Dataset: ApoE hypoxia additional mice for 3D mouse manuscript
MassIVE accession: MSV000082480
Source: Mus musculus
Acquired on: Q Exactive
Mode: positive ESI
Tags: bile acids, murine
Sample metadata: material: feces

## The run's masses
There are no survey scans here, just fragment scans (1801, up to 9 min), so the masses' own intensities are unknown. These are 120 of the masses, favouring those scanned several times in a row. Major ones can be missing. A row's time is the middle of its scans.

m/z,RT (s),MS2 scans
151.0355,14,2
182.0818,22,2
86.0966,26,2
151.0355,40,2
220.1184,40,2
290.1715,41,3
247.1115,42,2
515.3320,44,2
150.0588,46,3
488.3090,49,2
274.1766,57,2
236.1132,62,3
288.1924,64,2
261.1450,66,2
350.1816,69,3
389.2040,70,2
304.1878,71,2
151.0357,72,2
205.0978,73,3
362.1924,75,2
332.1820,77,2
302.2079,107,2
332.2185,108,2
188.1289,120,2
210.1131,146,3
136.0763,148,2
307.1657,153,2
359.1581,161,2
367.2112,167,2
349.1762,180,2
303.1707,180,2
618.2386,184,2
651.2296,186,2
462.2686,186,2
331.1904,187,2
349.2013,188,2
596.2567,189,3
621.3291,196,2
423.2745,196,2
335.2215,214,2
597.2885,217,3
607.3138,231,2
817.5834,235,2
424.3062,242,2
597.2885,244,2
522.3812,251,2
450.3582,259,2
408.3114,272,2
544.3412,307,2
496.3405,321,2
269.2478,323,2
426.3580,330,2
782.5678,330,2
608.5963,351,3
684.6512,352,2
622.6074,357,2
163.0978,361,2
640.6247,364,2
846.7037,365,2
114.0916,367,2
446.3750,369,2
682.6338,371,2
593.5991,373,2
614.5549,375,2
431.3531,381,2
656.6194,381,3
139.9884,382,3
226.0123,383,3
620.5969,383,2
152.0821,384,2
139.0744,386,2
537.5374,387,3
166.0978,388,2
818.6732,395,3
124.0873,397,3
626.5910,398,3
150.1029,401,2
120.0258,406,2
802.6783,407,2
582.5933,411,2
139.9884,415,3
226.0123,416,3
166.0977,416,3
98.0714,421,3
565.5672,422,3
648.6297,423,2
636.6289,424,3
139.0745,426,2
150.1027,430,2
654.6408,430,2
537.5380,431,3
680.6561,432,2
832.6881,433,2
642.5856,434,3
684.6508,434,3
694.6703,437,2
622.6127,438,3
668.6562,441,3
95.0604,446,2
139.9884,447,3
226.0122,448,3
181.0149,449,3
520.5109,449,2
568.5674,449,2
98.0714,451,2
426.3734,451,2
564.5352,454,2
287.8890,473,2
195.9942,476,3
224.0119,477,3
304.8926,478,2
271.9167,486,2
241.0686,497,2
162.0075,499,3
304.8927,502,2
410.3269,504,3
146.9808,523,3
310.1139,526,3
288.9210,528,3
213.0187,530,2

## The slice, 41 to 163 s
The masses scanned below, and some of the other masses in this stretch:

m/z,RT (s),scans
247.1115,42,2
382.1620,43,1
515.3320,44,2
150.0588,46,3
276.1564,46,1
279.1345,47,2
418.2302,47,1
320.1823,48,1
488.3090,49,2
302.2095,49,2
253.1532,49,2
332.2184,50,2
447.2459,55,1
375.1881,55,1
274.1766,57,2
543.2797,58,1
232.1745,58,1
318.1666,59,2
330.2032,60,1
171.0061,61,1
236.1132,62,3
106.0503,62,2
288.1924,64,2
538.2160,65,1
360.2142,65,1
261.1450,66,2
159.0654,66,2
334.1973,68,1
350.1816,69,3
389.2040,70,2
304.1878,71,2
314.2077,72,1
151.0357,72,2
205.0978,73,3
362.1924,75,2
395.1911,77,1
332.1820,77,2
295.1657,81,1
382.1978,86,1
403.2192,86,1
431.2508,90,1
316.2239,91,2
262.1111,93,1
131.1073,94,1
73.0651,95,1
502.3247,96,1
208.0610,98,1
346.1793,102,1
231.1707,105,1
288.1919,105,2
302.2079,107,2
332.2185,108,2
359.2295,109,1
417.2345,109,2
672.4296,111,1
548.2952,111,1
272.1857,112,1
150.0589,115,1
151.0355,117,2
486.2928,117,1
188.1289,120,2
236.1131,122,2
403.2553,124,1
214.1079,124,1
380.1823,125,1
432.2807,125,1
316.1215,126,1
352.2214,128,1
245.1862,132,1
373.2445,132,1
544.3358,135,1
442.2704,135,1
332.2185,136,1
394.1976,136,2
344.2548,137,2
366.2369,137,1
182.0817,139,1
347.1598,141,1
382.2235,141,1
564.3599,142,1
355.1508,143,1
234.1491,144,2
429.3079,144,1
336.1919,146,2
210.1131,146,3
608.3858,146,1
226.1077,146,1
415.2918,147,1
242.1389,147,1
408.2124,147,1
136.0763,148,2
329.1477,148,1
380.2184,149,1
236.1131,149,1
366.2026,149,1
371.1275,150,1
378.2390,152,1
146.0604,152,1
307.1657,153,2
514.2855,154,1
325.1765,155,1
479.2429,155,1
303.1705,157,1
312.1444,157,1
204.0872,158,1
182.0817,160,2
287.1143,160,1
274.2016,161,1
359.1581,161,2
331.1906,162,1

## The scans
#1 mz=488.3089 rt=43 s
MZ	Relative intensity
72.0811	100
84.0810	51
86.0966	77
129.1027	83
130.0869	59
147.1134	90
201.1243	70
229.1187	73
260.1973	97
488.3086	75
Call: Ion C22H42N5O7+, likely [M+H]+ of C22H41N5O7; structure open. Class: Polypeptides.
Peak formulas, by exact mass: 488.3086 C22H42N5O7+ precursor; 260.1973 C12H26N3O3+; 229.1187 C10H17N2O4+; 201.1243 C9H17N2O3+; 147.1134 C6H15N2O2+; 130.0869 C6H12NO2+; 129.1027 C6H13N2O+; 86.0966 C5H12N+; 84.0810 C5H10N+; 72.0811 C4H10N+

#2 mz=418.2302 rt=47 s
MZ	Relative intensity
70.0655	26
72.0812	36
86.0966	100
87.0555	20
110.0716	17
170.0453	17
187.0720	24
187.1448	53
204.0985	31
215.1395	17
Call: Ion C17H32N5O7+, likely [M+H]+ of C17H31N5O7; structure open. Class: Polypeptides.
Peak formulas, by exact mass: 215.1395 C10H19N2O3+; 204.0985 C7H14N3O4+; 187.1448 C9H19N2O2+; 187.0720 C7H11N2O4+; 170.0453 C7H8NO4+; 110.0716 C5H8N3+; 87.0555 C3H7N2O+; 86.0966 C5H12N+; 72.0812 C4H10N+; 70.0655 C4H8N+
Ranked candidates for C17H31N5O7 [M+H]+: CC(C)CC(NC(=O)C(N)C(C)O)C(=O)NC(CC(N)=O)C(=O)NC(C)C(=O)O (in silico) (10%); CCC(C)C(NC(=O)C(N)C(C)O)C(=O)NC(CC(N)=O)C(=O)NC(C)C(=O)O (in silico) (4%); other (86%)

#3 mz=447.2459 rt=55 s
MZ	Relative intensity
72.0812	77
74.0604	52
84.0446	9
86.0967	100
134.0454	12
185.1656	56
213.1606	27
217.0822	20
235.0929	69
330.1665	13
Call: Ion C19H35N4O8+, likely [M+H]+ of C19H34N4O8; structure open. Class: Polypeptides.
Peak formulas, by exact mass: 330.1665 C14H24N3O6+; 235.0929 C8H15N2O6+; 217.0822 C8H13N2O5+; 213.1606 C11H21N2O2+; 185.1656 C10H21N2O+; 134.0454 C4H8NO4+; 86.0967 C5H12N+; 84.0446 C4H6NO+; 74.0604 C3H8NO+; 72.0812 C4H10N+

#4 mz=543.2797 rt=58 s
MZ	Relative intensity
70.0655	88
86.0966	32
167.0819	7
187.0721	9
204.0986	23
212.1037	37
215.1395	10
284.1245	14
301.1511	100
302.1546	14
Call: Ion C23H39N6O9+, likely [M+H]+ of C23H38N6O9; structure open.
Peak formulas, by exact mass: 284.1245 C12H18N3O5+; 215.1395 C10H19N2O3+; 212.1037 C9H14N3O3+; 204.0986 C7H14N3O4+; 167.0819 C8H11N2O2+; 86.0966 C5H12N+; 70.0655 C4H8N+

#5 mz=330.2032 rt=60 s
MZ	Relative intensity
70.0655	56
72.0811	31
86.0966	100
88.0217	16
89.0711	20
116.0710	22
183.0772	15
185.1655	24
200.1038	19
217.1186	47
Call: Ion C15H28N3O5+, likely [M+H]+ of C15H27N3O5; structure open.
Peak formulas, by exact mass: 217.1186 C9H17N2O4+; 200.1038 C8H14N3O3+; 185.1655 C10H21N2O+; 183.0772 C8H11N2O3+; 116.0710 C5H10NO2+; 89.0711 C3H9N2O+; 86.0966 C5H12N+; 72.0811 C4H10N+; 70.0655 C4H8N+
Ranked candidates for C15H27N3O5 [M+H]+: Ile-Pro-Thr, CCC(C)C(N)C(=O)N1CCCC1C(=O)NC(C(=O)O)C(C)O (10%); Leu-Pro-Thr, CC(C)CC(N)C(=O)N1CCCC1C(=O)NC(C(=O)O)C(C)O (6%); other (84%)

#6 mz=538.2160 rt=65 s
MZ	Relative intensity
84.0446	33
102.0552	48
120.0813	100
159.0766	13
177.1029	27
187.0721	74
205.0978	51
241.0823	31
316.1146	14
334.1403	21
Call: Ion C23H32N5O10+, likely [M+H]+ of C23H31N5O10; structure open. Class: Polypeptides.
Peak formulas, by exact mass: 334.1403 C16H20N3O5+; 316.1146 C12H18N3O7+; 241.0823 C10H13N2O5+; 205.0978 C11H13N2O2+; 187.0721 C7H11N2O4+; 177.1029 C10H13N2O+; 159.0766 C6H11N2O3+; 120.0813 C8H10N+; 102.0552 C4H8NO2+; 84.0446 C4H6NO+
Ranked candidates for C23H31N5O10 [M+H]+: NC(Cc1ccccc1)C(=O)NCC(=O)NC(CCC(=O)O)C(=O)NC(CCC(=O)O)C(=O)NCC(=O)O (in silico) (23%); other (77%)

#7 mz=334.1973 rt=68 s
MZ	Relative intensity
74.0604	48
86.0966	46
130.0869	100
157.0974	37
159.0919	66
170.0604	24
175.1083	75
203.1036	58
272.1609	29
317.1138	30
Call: The ion is C14H28N3O6+.
Peak formulas, by exact mass: 272.1609 C12H22N3O4+ (C2H6O2 lost); 203.1036 C8H15N2O4+; 175.1083 C7H15N2O3+; 170.0604 C11H8NO+; 159.0919 C10H11N2+; 157.0974 C7H13N2O2+; 130.0869 C6H12NO2+; 86.0966 C5H12N+; 74.0604 C3H8NO+

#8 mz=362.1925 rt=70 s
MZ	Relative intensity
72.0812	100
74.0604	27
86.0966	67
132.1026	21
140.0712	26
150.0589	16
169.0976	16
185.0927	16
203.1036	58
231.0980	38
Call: Ion C15H28N3O7+, likely [M+H]+ of C15H27N3O7; structure open.
Peak formulas, by exact mass: 231.0980 C9H15N2O5+; 203.1036 C8H15N2O4+; 185.0927 C8H13N2O3+; 169.0976 C8H13N2O2+; 140.0712 C7H10NO2+; 132.1026 C6H14NO2+; 86.0966 C5H12N+; 74.0604 C3H8NO+; 72.0812 C4H10N+

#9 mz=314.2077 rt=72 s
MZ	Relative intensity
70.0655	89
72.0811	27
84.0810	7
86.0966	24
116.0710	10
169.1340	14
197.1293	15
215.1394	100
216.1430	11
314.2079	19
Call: Ion C15H28N3O4+, likely [M+H]+ of C15H27N3O4; structure open.
Peak formulas, by exact mass: 314.2079 C15H28N3O4+ precursor; 215.1394 C10H19N2O3+ (C5H9NO lost); 197.1293 C10H17N2O2+; 169.1340 C9H17N2O+; 116.0710 C5H10NO2+; 86.0966 C5H12N+; 84.0810 C5H10N+; 72.0811 C4H10N+; 70.0655 C4H8N+

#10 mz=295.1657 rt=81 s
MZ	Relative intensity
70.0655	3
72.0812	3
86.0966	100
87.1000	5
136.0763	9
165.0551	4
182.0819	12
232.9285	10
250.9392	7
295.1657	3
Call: Best ion formula, uncertain: C15H23N2O4+. Class: Carboxylic acids and derivatives.
Peak formulas, by exact mass: 295.1657 C15H23N2O4+ precursor; 182.0819 C9H12NO3+; 165.0551 C9H9O3+; 136.0763 C8H10NO+; 86.0966 C5H12N+
Ranked candidates for C15H22N2O4 [M+H]+: H-Leu-Tyr-OH, CC(C)CC(N)C(=O)NC(Cc1ccc(O)cc1)C(=O)O (15%); Ile-Tyr, CCC(C)C(N)C(=O)NC(Cc1ccc(O)cc1)C(=O)O (5%); other (80%)

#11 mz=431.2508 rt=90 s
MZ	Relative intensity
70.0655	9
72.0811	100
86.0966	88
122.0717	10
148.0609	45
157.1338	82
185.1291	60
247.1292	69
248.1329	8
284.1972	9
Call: Ion C19H35N4O7+, likely [M+H]+ of C19H34N4O7; structure open. Class: Polypeptides.
Peak formulas, by exact mass: 284.1972 C14H26N3O3+; 247.1292 C10H19N2O5+; 185.1291 C9H17N2O2+; 157.1338 C8H17N2O+; 148.0609 C5H10NO4+; 122.0717 C6H8N3+; 86.0966 C5H12N+; 72.0811 C4H10N+; 70.0655 C4H8N+

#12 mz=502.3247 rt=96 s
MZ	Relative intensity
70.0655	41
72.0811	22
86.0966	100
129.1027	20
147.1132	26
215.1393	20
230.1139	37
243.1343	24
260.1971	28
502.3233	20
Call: Ion C23H44N5O7+, likely [M+H]+ of C23H43N5O7; structure open. Class: Polypeptides.
Peak formulas, by exact mass: 502.3233 C23H44N5O7+ precursor; 260.1971 C12H26N3O3+; 243.1343 C11H19N2O4+; 230.1139 C9H16N3O4+; 215.1393 C10H19N2O3+; 147.1132 C6H15N2O2+; 129.1027 C6H13N2O+; 86.0966 C5H12N+; 72.0811 C4H10N+; 70.0655 C4H8N+
Ranked candidates for C23H43N5O7 [M+H]+: CC(C)CC(N)C(=O)NC(CCC(=O)O)C(=O)NC(CC(C)C)C(=O)NC(CCCCN)C(=O)O (in silico) (5%); CCC(C)C(N)C(=O)NC(CCC(=O)O)C(=O)NC(C(=O)NC(CCCCN)C(=O)O)C(C)CC (in silico) (4%); CCC(C)C(NC(=O)C(CCC(=O)O)NC(=O)C(N)CC(C)C)C(=O)NC(CCCCN)C(=O)O (in silico) (3%); other (88%)

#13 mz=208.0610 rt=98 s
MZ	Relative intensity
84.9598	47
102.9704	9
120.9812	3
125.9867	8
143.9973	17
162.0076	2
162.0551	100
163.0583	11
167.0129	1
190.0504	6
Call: Ion C10H10NO4+, likely [M+H]+ of C10H9NO4; structure open. Class: Indoles and derivatives.
Peak formulas, by exact mass: 190.0504 C10H8NO3+ (H2O lost); 162.0551 C9H8NO2+ (CH2O2 lost)
Ranked candidates for C10H9NO4 [M+H]+: 2-(6-hydroxy-2-oxo-1,3-dihydroindol-3-yl)acetic acid, O=C(O)CC1C(=O)Nc2cc(O)ccc21 (9%); 2-(7-hydroxy-2-oxo-1,3-dihydroindol-3-yl)acetic acid, O=C(O)CC1C(=O)Nc2c(O)cccc21 (6%); 2-(5-hydroxy-2-oxo-1,3-dihydroindol-3-yl)acetic acid, O=C(O)CC1C(=O)Nc2ccc(O)cc21 (in silico) (4%); 2-(5,6-dihydroxy-1H-indol-3-yl)acetic acid, O=C(O)Cc1c[nH]c2cc(O)c(O)cc12 (3%); other (78%)

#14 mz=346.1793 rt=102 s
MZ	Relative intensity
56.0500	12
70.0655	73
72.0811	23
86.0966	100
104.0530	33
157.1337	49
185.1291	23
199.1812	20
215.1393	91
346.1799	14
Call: Ion C15H28N3O4S+, likely [M+H]+ of C15H27N3O4S; structure open.
Peak formulas, by exact mass: 346.1799 C15H28N3O4S+ precursor; 215.1393 C10H19N2O3+; 199.1812 C11H23N2O+; 185.1291 C9H17N2O2+; 157.1337 C8H17N2O+; 104.0530 C4H10NS+; 86.0966 C5H12N+; 72.0811 C4H10N+; 70.0655 C4H8N+; 56.0500 C3H6N+
Ranked candidates for C15H27N3O4S [M+H]+: Met-Pro-Val, CSCCC(N)C(=O)N1CCCC1C(=O)NC(C(=O)O)C(C)C (32%); other (68%)

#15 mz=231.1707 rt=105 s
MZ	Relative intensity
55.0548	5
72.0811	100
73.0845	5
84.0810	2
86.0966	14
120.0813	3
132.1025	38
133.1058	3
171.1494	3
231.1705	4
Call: Ion C11H23N2O3+, likely [M+H]+ of C11H22N2O3; structure open. Class: Carboxylic acids and derivatives.
Peak formulas, by exact mass: 231.1705 C11H23N2O3+ precursor; 132.1025 C6H14NO2+ (C5H9NO lost); 86.0966 C5H12N+; 72.0811 C4H10N+; 55.0548 C4H7+
Ranked candidates for C11H22N2O3 [M+H]+: Valylleucine, CC(C)CC(NC(=O)C(N)C(C)C)C(=O)O (8%); ValylIsoleucine, CCC(C)C(NC(=O)C(N)C(C)C)C(=O)O (5%); other (87%)

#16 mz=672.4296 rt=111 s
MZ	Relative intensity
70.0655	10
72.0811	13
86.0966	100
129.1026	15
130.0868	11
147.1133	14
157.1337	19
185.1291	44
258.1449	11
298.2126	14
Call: Ion C31H58N7O9+, likely [M+H]+ of C31H57N7O9; structure open. Class: Carboxylic acids and derivatives.
Peak formulas, by exact mass: 298.2126 C15H28N3O3+; 258.1449 C11H20N3O4+; 185.1291 C9H17N2O2+; 157.1337 C8H17N2O+; 147.1133 C6H15N2O2+; 130.0868 C6H12NO2+; 129.1026 C6H13N2O+; 86.0966 C5H12N+; 72.0811 C4H10N+; 70.0655 C4H8N+

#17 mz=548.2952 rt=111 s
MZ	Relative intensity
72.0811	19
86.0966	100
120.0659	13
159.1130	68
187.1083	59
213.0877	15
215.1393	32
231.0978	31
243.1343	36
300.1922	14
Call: Ion C23H42N5O10+, likely [M+H]+ of C23H41N5O10; structure open. Class: Carboxylic acids and derivatives.
Peak formulas, by exact mass: 300.1922 C14H26N3O4+; 243.1343 C11H19N2O4+; 231.0978 C9H15N2O5+; 215.1393 C10H19N2O3+; 213.0877 C9H13N2O4+; 187.1083 C8H15N2O3+; 159.1130 C7H15N2O2+; 120.0659 C4H10NO3+; 86.0966 C5H12N+; 72.0811 C4H10N+
Ranked candidates for C23H41N5O10 [M+H]+: CC(C)CC(NC(=O)C(NC(=O)C(N)CO)C(C)C)C(=O)NC(CCC(=O)O)C(=O)NC(C(=O)O)C(C)O (in silico) (14%); other (86%)

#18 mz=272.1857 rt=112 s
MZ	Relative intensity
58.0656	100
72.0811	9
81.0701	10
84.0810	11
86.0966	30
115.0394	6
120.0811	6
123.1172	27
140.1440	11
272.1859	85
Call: Ion C14H26NO4+, likely [M+H]+ of C14H25NO4; structure open.
Peak formulas, by exact mass: 272.1859 C14H26NO4+ precursor; 140.1440 C9H18N+; 123.1172 C9H15+; 120.0811 C8H10N+; 115.0394 C5H7O3+; 86.0966 C5H12N+; 84.0810 C5H10N+; 81.0701 C6H9+; 72.0811 C4H10N+; 58.0656 C3H8N+
Ranked candidates for C14H25NO4 [M+H]+: CC1(C)CC(OC(=O)CCCC(=O)O)CC(C)(C)N1 (38%); COC(=O)CCC(=O)OC1CC(C)(C)NC(C)(C)C1 (12%); CC(CC(=O)OC1CC(C)(C)NC(C)(C)C1)C(=O)O (5%); other (45%)

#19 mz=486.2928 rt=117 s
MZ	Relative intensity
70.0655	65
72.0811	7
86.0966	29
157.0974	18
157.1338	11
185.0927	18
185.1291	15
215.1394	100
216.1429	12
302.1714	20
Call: Ion C22H40N5O7+, likely [M+H]+ of C22H39N5O7; structure open. Class: Polypeptides.
Peak formulas, by exact mass: 302.1714 C13H24N3O5+; 215.1394 C10H19N2O3+; 185.1291 C9H17N2O2+; 185.0927 C8H13N2O3+; 157.1338 C8H17N2O+; 157.0974 C7H13N2O2+; 86.0966 C5H12N+; 72.0811 C4H10N+; 70.0655 C4H8N+
Ranked candidates for C22H39N5O7 [M+H]+: CC(C)CC(NC(=O)C(C)N)C(=O)NC(CO)C(=O)N1CCCC1C(=O)NC(C(=O)O)C(C)C (in silico) (6%); CC(C)CC(N)C(=O)NC(C)C(=O)NC(CO)C(=O)N1CCCC1C(=O)NC(C(=O)O)C(C)C (in silico) (6%); other (88%)

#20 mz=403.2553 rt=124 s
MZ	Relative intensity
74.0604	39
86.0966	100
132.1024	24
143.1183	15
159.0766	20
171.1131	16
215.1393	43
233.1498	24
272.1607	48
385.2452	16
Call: Ion C18H35N4O6+, likely [M+H]+ of C18H34N4O6; structure open. Class: Polypeptides.
Peak formulas, by exact mass: 385.2452 C18H33N4O5+ (H2O lost); 272.1607 C12H22N3O4+; 233.1498 C10H21N2O4+; 215.1393 C10H19N2O3+; 171.1131 C8H15N2O2+; 159.0766 C6H11N2O3+; 143.1183 C7H15N2O+; 132.1024 C6H14NO2+; 86.0966 C5H12N+; 74.0604 C3H8NO+

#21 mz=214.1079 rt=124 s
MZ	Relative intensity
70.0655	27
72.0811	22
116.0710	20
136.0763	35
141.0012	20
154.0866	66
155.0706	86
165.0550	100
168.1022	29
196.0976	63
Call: The ion is C10H16NO4+.
Peak formulas, by exact mass: 196.0976 C10H14NO3+ (H2O lost); 168.1022 C9H14NO2+ (CH2O2 lost); 165.0550 C9H9O3+; 155.0706 C8H11O3+ (C2H5NO lost); 154.0866 C8H12NO2+ (C2H4O2 lost); 136.0763 C8H10NO+ (C2H6O3 lost); 116.0710 C5H10NO2+ (C5H6O2 lost); 72.0811 C4H10N+; 70.0655 C4H8N+

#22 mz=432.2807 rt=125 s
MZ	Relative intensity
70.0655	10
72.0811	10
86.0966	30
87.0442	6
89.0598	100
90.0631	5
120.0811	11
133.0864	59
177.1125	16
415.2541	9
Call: The ion is C18H42NO10+. Class: Organooxygen compounds.
Peak formulas, by exact mass: 415.2541 C18H39O10+ (NH3 lost); 177.1125 C8H17O4+; 133.0864 C6H13O3+; 89.0598 C4H9O2+; 87.0442 C4H7O2+

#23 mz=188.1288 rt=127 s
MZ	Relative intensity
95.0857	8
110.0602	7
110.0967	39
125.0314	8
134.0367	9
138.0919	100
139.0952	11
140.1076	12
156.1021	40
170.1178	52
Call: Ion C9H18NO3+, likely [M+H]+ of C9H17NO3; structure open.
Peak formulas, by exact mass: 170.1178 C9H16NO2+ (H2O lost); 156.1021 C8H14NO2+ (CH4O lost); 140.1076 C8H14NO+ (CH4O2 lost); 138.0919 C8H12NO+; 110.0967 C7H12N+ (C2H6O3 lost); 110.0602 C6H8NO+; 95.0857 C7H11+ (C2H7NO3 lost)

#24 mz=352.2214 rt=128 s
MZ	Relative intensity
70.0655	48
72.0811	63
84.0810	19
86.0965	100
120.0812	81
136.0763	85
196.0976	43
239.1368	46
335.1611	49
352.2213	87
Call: Ion C16H31N3NaO4+, likely [M+Na]+ of C16H31N3O4; structure open.
Peak formulas, by exact mass: 352.2213 C16H31N3NaO4+ precursor; 239.1368 C10H20N2NaO3+; 196.0976 C10H14NO3+; 136.0763 C8H10NO+; 120.0812 C8H10N+; 86.0965 C5H12N+; 84.0810 C5H10N+; 72.0811 C4H10N+; 70.0655 C4H8N+

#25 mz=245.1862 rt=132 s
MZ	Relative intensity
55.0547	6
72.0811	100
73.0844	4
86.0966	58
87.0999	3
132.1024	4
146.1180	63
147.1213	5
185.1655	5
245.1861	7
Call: Ion C12H25N2O3+, likely [M+H]+ of C12H24N2O3; structure open. Class: Carboxylic acids and derivatives.
Peak formulas, by exact mass: 245.1861 C12H25N2O3+ precursor; 185.1655 C10H21N2O+ (C2H4O2 lost); 146.1180 C7H16NO2+ (C5H9NO lost); 132.1024 C6H14NO2+; 86.0966 C5H12N+; 72.0811 C4H10N+; 55.0547 C4H7+

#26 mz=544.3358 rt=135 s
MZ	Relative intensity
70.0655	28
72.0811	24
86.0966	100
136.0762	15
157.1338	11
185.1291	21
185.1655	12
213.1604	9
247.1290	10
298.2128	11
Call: Best ion formula, uncertain: C25H46N5O8+.
Peak formulas, by exact mass: 298.2128 C15H28N3O3+; 247.1290 C10H19N2O5+; 213.1604 C11H21N2O2+; 185.1655 C10H21N2O+; 185.1291 C9H17N2O2+; 157.1338 C8H17N2O+; 136.0762 C8H10NO+; 86.0966 C5H12N+; 72.0811 C4H10N+; 70.0655 C4H8N+

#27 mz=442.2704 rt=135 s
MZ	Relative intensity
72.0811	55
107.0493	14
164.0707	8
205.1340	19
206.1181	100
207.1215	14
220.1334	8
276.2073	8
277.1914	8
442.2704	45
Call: Ion C25H36N3O4+, likely [M+H]+ of C25H35N3O4; structure open. Class: Phenols.
Peak formulas, by exact mass: 442.2704 C25H36N3O4+ precursor; 277.1914 C16H25N2O2+; 276.2073 C16H26N3O+; 220.1334 C13H18NO2+; 206.1181 C12H16NO2+; 205.1340 C12H17N2O+; 164.0707 C9H10NO2+; 107.0493 C7H7O+; 72.0811 C4H10N+
Ranked candidates for C25H35N3O4 [M+H]+: NCCCCN(CCCNC(=O)CCc1ccc(O)cc1)C(=O)CCc1ccc(O)cc1 (in silico) (17%); O=C(CCc1ccc(O)cc1)NCCCCNCCCNC(=O)CCc1ccc(O)cc1 (in silico) (3%); other (80%)

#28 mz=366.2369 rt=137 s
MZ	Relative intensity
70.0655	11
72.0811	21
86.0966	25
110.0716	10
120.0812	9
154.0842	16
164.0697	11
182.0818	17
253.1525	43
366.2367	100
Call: Ion C17H33N3NaO4+, likely [M+Na]+ of C17H33N3O4; structure open.
Peak formulas, by exact mass: 366.2367 C17H33N3NaO4+ precursor; 253.1525 C11H22N2NaO3+; 182.0818 C9H12NO3+; 154.0842 C6H13NNaO2+; 120.0812 C8H10N+; 110.0716 C5H8N3+; 86.0966 C5H12N+; 72.0811 C4H10N+; 70.0655 C4H8N+

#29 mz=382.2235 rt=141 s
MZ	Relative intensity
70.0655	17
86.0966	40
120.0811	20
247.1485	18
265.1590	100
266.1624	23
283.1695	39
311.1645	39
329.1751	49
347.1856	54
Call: The ion is C20H32NO6+.
Peak formulas, by exact mass: 347.1856 C20H27O5+ (H2O + NH3 lost); 329.1751 C20H25O4+ (2 H2O + NH3 lost); 311.1645 C20H23O3+; 283.1695 C19H23O2+; 265.1590 C19H21O+; 247.1485 C19H19+

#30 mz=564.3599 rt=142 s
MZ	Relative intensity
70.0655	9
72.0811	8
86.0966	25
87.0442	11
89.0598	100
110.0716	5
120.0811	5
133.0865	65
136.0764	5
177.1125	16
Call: The ion is C24H54NO13+. Class: Organooxygen compounds.
Peak formulas, by exact mass: 177.1125 C8H17O4+; 133.0865 C6H13O3+; 89.0598 C4H9O2+; 87.0442 C4H7O2+

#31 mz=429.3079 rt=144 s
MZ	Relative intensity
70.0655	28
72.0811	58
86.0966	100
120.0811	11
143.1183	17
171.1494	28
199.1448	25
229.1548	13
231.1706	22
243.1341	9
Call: Ion C21H41N4O5+, likely [M+H]+ of C21H40N4O5; structure open.
Peak formulas, by exact mass: 243.1341 C11H19N2O4+; 231.1706 C11H23N2O3+; 229.1548 C11H21N2O3+; 199.1448 C10H19N2O2+; 171.1494 C9H19N2O+; 143.1183 C7H15N2O+; 120.0811 C8H10N+; 86.0966 C5H12N+; 72.0811 C4H10N+; 70.0655 C4H8N+

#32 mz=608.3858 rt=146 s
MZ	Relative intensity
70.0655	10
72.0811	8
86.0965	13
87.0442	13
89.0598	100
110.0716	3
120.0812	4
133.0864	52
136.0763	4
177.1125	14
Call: The ion is C26H58NO14+. Class: Organooxygen compounds.
Peak formulas, by exact mass: 177.1125 C8H17O4+; 133.0864 C6H13O3+; 89.0598 C4H9O2+; 87.0442 C4H7O2+

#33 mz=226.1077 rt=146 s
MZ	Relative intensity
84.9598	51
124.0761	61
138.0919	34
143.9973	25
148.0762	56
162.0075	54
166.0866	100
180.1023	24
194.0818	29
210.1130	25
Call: Ion C11H16NO4+, likely [M+H]+ of C11H15NO4; structure open.
Peak formulas, by exact mass: 194.0818 C10H12NO3+ (CH4O lost); 180.1023 C10H14NO2+ (CH2O2 lost); 166.0866 C9H12NO2+ (C2H4O2 lost); 148.0762 C9H10NO+ (C2H6O3 lost); 138.0919 C8H12NO+ (C3H4O3 lost); 124.0761 C7H10NO+

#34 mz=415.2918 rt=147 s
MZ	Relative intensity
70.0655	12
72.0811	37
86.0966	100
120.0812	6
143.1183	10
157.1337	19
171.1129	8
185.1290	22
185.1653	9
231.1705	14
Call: Ion C20H39N4O5+, likely [M+H]+ of C20H38N4O5; structure open. Class: Polypeptides.
Peak formulas, by exact mass: 231.1705 C11H23N2O3+; 185.1653 C10H21N2O+; 185.1290 C9H17N2O2+; 171.1129 C8H15N2O2+; 157.1337 C8H17N2O+; 143.1183 C7H15N2O+; 120.0812 C8H10N+; 86.0966 C5H12N+; 72.0811 C4H10N+; 70.0655 C4H8N+
Ranked candidates for C20H38N4O5 [M+H]+: CCC(C)C(NC(=O)C(NC(=O)C(NC(=O)C(C)N)C(C)CC)C(C)C)C(=O)O (in silico) (7%); CCC(C)C(NC(=O)C(C)N)C(=O)NC(C(=O)NC(CC(C)C)C(=O)O)C(C)C (in silico) (3%); other (90%)

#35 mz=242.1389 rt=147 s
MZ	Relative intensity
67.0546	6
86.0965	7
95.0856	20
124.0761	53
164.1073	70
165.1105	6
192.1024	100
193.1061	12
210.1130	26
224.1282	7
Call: Ion C12H20NO4+, likely [M+H]+ of C12H19NO4; structure open.
Peak formulas, by exact mass: 224.1282 C12H18NO3+ (H2O lost); 210.1130 C11H16NO3+ (CH4O lost); 192.1024 C11H14NO2+; 164.1073 C10H14NO+ (C2H6O3 lost); 124.0761 C7H10NO+; 95.0856 C7H11+; 86.0965 C5H12N+; 67.0546 C5H7+

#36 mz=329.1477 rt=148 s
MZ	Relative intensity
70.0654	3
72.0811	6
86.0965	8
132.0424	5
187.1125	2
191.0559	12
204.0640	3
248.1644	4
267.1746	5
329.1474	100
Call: The ion is C16H22N2NaO4+. Another ion of the same compound would help confirm this.
Peak formulas, by exact mass: 329.1474 C16H22N2NaO4+ precursor; 248.1644 C15H22NO2+ (CNNaO2 lost); 204.0640 C9H11NNaO3+; 191.0559 C8H10NNaO3+•; 187.1125 C13H15O+; 132.0424 C6H7NNaO+; 86.0965 C5H12N+; 72.0811 C4H10N+; 70.0654 C4H8N+

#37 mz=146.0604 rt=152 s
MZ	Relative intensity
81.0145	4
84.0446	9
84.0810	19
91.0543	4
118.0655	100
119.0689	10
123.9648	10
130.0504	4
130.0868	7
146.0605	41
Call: The ion is C9H8NO+. Class: Indoles and derivatives.
Peak formulas, by exact mass: 146.0605 C9H8NO+ precursor; 118.0655 C8H8N+ (CO lost); 91.0543 C7H7+ (C2HNO lost)

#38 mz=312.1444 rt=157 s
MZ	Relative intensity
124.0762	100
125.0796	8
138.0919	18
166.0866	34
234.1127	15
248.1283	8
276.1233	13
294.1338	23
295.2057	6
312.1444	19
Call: The ion is C15H22NO6+.
Peak formulas, by exact mass: 312.1444 C15H22NO6+ precursor; 294.1338 C15H20NO5+ (H2O lost); 276.1233 C15H18NO4+ (2 H2O lost); 248.1283 C14H18NO3+ (CH2O2 + H2O lost); 234.1127 C13H16NO3+ (C2H6O3 lost); 166.0866 C9H12NO2+; 138.0919 C8H12NO+; 124.0762 C7H10NO+

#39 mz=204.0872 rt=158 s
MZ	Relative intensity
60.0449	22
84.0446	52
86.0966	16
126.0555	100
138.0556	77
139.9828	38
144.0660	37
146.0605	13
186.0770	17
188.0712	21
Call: The ion is C8H14NO5+. Class: Organooxygen compounds.
Peak formulas, by exact mass: 186.0770 C8H12NO4+ (H2O lost); 144.0660 C6H10NO3+ (C2H4O2 lost); 138.0556 C7H8NO2+; 126.0555 C6H8NO2+ (C2H6O3 lost); 86.0966 C5H12N+; 84.0446 C4H6NO+; 60.0449 C2H6NO+

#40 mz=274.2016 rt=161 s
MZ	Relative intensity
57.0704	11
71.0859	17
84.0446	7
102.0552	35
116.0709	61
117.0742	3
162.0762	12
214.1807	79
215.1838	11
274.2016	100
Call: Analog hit: a known compound | CCCCCCCCNC(CC(=O)O)C(=O)O | [M+H]+ | delta +28.0313 | +C2H4. (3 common, 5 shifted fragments) Formula C14H27NO4, [M+H]+. Treat the relationship as a lead only.
Peak formulas, by exact mass: 274.2016 C14H28NO4+ precursor; 214.1807 C12H24NO2+ (C2H4O2 lost); 162.0762 C6H12NO4+; 116.0709 C5H10NO2+; 102.0552 C4H8NO2+; 84.0446 C4H6NO+; 71.0859 C5H11+; 57.0704 C4H9+

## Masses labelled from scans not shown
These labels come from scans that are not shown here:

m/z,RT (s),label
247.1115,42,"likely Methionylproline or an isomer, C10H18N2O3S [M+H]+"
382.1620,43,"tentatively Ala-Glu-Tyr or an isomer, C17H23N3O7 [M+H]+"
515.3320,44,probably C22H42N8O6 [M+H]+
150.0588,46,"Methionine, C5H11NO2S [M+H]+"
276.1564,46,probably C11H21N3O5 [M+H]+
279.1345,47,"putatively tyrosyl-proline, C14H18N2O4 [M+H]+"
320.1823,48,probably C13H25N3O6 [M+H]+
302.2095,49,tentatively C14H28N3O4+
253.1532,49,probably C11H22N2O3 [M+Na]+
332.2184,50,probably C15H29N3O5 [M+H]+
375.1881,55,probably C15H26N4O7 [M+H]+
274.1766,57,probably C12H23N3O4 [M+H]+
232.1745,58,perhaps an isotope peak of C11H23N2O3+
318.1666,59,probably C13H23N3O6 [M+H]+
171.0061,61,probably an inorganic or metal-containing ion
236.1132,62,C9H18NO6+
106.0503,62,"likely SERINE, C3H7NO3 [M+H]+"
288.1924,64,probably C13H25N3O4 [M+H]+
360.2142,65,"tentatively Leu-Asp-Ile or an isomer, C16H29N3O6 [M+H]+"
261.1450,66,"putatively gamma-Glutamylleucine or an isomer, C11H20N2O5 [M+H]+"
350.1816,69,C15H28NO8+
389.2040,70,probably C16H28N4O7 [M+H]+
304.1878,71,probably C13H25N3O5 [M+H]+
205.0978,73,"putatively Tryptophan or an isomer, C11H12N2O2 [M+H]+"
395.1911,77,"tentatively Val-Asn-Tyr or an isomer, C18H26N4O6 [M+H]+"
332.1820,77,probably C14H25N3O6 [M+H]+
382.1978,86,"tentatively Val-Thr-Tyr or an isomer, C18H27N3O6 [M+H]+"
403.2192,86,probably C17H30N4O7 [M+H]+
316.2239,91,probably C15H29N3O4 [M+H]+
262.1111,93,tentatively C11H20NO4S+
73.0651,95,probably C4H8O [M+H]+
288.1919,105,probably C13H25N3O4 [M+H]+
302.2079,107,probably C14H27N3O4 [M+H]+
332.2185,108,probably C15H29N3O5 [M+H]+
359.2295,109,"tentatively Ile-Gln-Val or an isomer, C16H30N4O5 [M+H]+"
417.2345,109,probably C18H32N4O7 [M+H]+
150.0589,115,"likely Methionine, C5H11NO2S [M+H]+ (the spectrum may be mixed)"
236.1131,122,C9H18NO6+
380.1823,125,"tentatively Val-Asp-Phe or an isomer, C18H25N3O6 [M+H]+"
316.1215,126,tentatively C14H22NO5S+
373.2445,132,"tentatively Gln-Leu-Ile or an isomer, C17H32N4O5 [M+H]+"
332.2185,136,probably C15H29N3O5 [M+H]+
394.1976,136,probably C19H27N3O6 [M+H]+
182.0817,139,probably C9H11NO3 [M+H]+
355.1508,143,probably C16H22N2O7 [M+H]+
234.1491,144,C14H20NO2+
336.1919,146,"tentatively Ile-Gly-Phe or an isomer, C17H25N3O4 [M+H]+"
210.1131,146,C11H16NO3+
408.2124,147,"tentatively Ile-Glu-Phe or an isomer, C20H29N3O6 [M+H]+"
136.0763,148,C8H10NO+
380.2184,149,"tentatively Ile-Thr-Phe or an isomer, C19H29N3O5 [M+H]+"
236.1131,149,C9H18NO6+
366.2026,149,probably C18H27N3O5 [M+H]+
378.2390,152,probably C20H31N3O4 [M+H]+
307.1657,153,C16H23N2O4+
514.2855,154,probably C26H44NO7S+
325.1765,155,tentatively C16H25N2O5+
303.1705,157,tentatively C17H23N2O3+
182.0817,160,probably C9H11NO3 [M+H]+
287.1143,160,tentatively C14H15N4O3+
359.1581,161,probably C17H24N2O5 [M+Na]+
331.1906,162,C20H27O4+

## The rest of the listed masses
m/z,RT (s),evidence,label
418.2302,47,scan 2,probably C17H31N5O7 [M+H]+
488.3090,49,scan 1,probably C22H41N5O7 [M+H]+
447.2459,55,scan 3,probably C19H34N4O8 [M+H]+
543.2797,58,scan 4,probably C23H38N6O9 [M+H]+
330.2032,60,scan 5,probably C15H27N3O5 [M+H]+
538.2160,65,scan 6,probably C23H31N5O10 [M+H]+
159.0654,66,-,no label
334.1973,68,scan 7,C14H28N3O6+
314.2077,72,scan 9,probably C15H27N3O4 [M+H]+
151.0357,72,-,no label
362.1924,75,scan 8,probably C15H27N3O7 [M+H]+
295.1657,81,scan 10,tentatively C15H23N2O4+
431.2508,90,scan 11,probably C19H34N4O7 [M+H]+
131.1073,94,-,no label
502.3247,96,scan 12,probably C23H43N5O7 [M+H]+
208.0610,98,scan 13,probably C10H9NO4 [M+H]+
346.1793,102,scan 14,probably C15H27N3O4S [M+H]+
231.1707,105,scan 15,probably C11H22N2O3 [M+H]+
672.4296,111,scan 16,probably C31H57N7O9 [M+H]+
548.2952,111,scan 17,probably C23H41N5O10 [M+H]+
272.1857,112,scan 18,probably C14H25NO4 [M+H]+
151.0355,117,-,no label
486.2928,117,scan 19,probably C22H39N5O7 [M+H]+
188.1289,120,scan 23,probably C9H17NO3 [M+H]+
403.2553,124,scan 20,probably C18H34N4O6 [M+H]+
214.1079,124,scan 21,C10H16NO4+
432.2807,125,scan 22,C18H42NO10+
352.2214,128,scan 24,probably C16H31N3O4 [M+Na]+
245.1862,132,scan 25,probably C12H24N2O3 [M+H]+
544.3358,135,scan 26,tentatively C25H46N5O8+
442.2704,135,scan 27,probably C25H35N3O4 [M+H]+
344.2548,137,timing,probably [M+H]+ of the molecule that gives 366.2369 (C17H33N3O4)
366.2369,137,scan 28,probably C17H33N3O4 [M+Na]+
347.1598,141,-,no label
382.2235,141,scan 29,C20H32NO6+
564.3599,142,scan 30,C24H54NO13+
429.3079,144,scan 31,probably C21H40N4O5 [M+H]+
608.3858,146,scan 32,C26H58NO14+
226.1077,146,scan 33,probably C11H15NO4 [M+H]+
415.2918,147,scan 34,probably C20H38N4O5 [M+H]+
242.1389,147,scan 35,probably C12H19NO4 [M+H]+
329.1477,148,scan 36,probably C16H22N2NaO4+
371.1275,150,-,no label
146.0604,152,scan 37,C9H8NO+
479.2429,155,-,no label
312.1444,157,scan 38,C15H22NO6+
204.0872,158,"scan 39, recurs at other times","C8H14NO5+ (perhaps background, or a peak's tail)"
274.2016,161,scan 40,probably C14H27NO4 [M+H]+

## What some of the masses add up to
- At 137 s, 2 masses probably come from one molecule, C17H33N3O4: 366.2369 [M+Na]+ and 344.2548 [M+H]+.